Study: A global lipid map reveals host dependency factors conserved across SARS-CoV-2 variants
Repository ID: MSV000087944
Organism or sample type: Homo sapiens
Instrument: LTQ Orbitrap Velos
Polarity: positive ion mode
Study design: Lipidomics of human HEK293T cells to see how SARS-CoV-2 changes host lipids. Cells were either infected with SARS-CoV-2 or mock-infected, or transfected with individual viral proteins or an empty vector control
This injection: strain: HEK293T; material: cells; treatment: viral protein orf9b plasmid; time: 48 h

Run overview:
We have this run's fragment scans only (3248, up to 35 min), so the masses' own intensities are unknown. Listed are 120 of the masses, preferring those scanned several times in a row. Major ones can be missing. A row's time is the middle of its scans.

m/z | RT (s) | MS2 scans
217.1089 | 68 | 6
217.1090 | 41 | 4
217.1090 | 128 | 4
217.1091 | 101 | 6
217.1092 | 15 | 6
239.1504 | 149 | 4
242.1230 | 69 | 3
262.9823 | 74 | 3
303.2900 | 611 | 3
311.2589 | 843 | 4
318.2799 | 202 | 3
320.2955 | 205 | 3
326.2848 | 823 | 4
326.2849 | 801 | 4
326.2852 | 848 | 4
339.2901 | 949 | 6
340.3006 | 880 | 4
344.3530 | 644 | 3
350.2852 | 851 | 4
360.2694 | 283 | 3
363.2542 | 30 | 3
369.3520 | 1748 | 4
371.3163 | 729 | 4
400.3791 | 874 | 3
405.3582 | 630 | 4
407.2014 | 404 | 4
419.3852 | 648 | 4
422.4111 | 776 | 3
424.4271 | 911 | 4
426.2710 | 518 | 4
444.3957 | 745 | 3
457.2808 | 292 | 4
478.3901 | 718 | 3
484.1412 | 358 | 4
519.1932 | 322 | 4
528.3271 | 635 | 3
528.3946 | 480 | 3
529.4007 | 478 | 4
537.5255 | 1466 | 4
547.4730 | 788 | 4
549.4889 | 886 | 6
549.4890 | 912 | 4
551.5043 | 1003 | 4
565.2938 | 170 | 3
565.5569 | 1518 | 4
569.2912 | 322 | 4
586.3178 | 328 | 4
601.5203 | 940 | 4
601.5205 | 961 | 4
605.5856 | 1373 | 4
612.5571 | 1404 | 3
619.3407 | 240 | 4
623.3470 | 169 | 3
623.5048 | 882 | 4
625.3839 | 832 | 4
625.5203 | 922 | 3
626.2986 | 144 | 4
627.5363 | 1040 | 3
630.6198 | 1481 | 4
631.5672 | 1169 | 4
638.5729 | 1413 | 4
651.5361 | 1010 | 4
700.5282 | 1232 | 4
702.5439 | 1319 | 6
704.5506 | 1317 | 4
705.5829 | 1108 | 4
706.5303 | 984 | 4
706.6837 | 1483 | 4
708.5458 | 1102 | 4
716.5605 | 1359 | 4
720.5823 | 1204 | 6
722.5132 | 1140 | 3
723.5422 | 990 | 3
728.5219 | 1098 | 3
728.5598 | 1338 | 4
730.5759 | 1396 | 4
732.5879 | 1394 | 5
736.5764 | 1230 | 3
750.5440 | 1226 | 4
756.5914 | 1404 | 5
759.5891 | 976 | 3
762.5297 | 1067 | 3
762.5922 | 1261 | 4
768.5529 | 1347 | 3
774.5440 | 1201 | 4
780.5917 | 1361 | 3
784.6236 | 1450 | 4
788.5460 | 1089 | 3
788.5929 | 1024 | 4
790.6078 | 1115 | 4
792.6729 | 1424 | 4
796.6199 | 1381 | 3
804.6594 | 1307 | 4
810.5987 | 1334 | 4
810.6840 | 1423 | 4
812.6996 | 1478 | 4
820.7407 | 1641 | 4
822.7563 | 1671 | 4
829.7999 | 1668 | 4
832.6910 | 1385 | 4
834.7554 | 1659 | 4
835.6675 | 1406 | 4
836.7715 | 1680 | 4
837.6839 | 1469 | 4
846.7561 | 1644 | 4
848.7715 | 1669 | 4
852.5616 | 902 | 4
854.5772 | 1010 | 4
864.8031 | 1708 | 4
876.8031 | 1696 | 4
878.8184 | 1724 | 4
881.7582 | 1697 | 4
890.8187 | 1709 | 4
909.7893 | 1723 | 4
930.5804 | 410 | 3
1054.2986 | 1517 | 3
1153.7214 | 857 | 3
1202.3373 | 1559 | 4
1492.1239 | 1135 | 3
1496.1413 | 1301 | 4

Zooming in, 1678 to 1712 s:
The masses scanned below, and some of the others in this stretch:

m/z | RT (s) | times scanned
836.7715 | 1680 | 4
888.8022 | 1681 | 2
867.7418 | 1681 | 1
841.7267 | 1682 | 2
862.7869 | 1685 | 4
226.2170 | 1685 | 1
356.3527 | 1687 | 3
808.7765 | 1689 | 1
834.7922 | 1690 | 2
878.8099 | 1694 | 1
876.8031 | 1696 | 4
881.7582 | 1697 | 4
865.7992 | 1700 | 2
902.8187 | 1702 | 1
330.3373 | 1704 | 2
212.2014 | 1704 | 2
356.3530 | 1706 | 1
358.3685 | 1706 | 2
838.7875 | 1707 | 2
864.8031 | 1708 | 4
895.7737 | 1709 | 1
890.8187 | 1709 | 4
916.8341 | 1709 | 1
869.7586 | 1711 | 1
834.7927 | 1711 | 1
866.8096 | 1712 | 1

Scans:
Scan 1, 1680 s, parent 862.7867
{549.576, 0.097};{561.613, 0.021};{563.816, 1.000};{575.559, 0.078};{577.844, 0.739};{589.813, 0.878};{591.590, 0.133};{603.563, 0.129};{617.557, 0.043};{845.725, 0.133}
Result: Composition C54H104NO6+; not identified further. This scan alone may not settle the call. Much of the strong signal is not assigned to this ion.

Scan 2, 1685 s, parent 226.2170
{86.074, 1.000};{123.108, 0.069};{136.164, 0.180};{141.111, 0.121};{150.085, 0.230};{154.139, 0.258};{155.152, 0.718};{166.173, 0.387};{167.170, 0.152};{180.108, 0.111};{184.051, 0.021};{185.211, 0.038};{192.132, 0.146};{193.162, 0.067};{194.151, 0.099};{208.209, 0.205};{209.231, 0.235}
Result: Ion formula probably C14H28NO+. This scan alone may not settle the call. Much of the strong signal is not assigned to this ion.

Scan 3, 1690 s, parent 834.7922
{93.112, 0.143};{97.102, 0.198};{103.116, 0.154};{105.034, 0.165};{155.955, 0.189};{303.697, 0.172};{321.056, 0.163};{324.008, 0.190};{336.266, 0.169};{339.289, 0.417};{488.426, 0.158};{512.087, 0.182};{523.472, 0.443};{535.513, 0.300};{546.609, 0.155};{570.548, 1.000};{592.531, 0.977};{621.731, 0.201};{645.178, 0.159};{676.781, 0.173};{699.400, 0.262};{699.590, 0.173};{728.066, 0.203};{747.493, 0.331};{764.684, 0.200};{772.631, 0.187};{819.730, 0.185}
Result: Ion formula probably C53H104NO5+.

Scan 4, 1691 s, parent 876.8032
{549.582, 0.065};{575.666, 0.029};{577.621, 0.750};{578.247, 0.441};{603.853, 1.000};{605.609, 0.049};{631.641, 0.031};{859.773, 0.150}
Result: Ion formula probably C55H106NO6+. Much of the strong signal is not assigned to this ion.

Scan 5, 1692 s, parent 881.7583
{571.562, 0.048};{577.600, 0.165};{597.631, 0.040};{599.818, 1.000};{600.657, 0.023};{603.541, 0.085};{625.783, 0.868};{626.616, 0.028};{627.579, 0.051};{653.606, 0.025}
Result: Composition C55H102NaO6+; not identified further. This scan alone may not settle the call. Much of the strong signal is not assigned to this ion.

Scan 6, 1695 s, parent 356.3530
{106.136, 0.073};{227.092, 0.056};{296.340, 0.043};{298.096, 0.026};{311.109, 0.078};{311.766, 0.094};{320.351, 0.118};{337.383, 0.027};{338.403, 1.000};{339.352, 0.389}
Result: Composition C22H46NO2+; not identified further. Much of the strong signal is not assigned to this ion.

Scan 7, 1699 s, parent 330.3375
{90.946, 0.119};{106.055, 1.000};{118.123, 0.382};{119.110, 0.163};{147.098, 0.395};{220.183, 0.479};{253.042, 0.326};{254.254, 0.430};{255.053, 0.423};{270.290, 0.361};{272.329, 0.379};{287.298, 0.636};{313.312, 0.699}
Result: Composition C20H44NO2+; not identified further. Much of the strong signal is not assigned to this ion.

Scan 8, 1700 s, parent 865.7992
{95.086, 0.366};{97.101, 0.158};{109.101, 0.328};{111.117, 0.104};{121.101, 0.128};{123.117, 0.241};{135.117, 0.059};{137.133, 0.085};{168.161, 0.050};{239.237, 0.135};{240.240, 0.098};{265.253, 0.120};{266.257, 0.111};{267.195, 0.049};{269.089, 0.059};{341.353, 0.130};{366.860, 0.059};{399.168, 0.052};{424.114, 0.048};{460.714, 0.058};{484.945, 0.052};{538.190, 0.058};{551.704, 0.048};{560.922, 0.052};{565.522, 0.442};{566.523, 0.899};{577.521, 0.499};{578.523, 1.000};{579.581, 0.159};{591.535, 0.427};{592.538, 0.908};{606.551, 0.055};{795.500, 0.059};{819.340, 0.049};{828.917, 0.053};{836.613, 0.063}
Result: Ion formula probably C53H105N2O6+. This scan alone may not settle the call. Estimated probability 0.77.
Assigned peaks:
  95.086 C7H11+
  97.101 C7H13+
  109.101 C8H13+
  111.117 C8H15+
  121.101 C9H13+
  123.117 C9H15+
  135.117 C10H15+
  137.133 C10H17+
  239.237 C16H31O+
  265.253 C18H33O+
  267.195 C16H27O3+
  341.353 C21H45N2O+
  565.522 C36H69O4+
  577.521 C37H69O4+
  591.535 C38H71O4+

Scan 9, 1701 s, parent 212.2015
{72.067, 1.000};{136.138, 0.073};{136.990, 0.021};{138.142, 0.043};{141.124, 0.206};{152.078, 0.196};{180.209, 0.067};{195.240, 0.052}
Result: Ion formula probably C13H26NO+. This scan alone may not settle the call. Much of the strong signal is not assigned to this ion.

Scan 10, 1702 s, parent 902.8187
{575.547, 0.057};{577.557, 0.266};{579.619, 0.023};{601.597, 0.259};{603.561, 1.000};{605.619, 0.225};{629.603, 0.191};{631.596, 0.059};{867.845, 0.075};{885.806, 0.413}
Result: Composition C57H108NO6+; not identified further. Estimated probability 1.00.
Assigned peaks:
  577.557 C38H73O3+
  603.561 C39H73NO3+•

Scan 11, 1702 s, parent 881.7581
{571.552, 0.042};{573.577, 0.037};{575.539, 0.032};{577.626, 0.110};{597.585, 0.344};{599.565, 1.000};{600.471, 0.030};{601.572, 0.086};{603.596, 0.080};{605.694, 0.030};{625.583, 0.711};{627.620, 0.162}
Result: Composition C55H102NaO6+; not identified further. This scan alone may not settle the call.

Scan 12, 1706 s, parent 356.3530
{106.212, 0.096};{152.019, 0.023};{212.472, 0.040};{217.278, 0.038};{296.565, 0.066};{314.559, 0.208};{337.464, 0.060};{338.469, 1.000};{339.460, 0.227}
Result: Composition C22H46NO2+; not identified further. Much of the strong signal is not assigned to this ion.

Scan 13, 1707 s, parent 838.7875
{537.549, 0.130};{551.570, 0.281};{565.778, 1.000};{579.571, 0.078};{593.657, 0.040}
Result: Ion formula probably C52H104NO6+.

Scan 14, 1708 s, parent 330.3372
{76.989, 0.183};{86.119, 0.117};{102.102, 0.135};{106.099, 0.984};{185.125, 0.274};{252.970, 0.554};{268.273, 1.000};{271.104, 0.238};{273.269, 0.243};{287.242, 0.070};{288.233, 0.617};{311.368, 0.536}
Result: Ion formula probably C20H44NO2+. Much of the strong signal is not assigned to this ion.

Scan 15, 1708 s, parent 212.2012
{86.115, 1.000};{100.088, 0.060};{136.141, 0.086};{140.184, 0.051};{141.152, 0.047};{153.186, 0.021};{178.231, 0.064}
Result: Ion formula probably C13H26NO+. Much of the strong signal is not assigned to this ion.

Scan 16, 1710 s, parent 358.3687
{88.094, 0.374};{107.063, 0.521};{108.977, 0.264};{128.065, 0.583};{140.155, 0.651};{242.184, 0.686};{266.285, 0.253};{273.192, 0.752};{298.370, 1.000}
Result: Ion formula probably C22H48NO2+. Much of the strong signal is not assigned to this ion.

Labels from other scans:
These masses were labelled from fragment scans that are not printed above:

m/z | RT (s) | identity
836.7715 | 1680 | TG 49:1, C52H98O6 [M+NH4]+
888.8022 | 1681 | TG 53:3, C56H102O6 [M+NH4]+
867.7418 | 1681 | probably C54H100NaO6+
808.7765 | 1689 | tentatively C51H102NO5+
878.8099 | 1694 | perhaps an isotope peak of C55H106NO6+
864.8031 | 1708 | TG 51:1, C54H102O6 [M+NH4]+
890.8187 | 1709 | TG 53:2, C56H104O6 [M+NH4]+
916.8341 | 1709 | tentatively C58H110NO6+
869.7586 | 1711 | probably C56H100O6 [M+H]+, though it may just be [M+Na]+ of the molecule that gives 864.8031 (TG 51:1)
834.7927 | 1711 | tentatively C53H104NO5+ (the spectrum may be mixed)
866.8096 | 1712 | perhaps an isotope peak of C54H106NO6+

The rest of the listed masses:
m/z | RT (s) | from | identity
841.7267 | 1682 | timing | probably [M+Na]+ of the molecule that gives 836.7715 (TG 49:1)
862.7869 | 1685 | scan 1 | probably C54H104NO6+ (the spectrum may be mixed)
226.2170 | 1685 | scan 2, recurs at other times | tentatively C14H28NO+ (the spectrum may be mixed) (perhaps background, or a peak's tail)
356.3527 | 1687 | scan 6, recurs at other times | probably C22H46NO2+ (the spectrum may be mixed) (perhaps background, or a peak's tail)
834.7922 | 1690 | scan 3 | tentatively C53H104NO5+
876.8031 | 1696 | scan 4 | tentatively C55H106NO6+ (the spectrum may be mixed)
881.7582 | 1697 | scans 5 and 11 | probably C55H102NaO6+ (the spectrum may be mixed)
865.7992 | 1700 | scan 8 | tentatively C53H105N2O6+
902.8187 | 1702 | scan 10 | C57H108NO6+
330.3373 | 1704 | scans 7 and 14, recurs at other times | probably C20H44NO2+ (the spectrum may be mixed) (perhaps background, or a peak's tail)
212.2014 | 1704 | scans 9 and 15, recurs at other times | tentatively C13H26NO+ (the spectrum may be mixed) (perhaps background, or a peak's tail)
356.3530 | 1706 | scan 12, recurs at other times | probably C22H46NO2+ (the spectrum may be mixed) (perhaps background, or a peak's tail)
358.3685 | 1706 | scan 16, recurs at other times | tentatively C22H48NO2+ (the spectrum may be mixed) (perhaps background, or a peak's tail)
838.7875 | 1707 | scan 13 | tentatively C52H104NO6+
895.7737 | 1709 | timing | probably [M+Na]+ of the molecule that gives 890.8187 (TG 53:2)

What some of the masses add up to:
- At 1680 s, 2 masses probably come from one molecule, TG 49:1 (C52H98O6): 836.7715 [M+NH4]+ and 841.7267 [M+Na]+.
- At 1709 s, 2 masses probably come from one molecule, TG 53:2 (C56H104O6): 890.8187 [M+NH4]+ and 895.7737 [M+Na]+.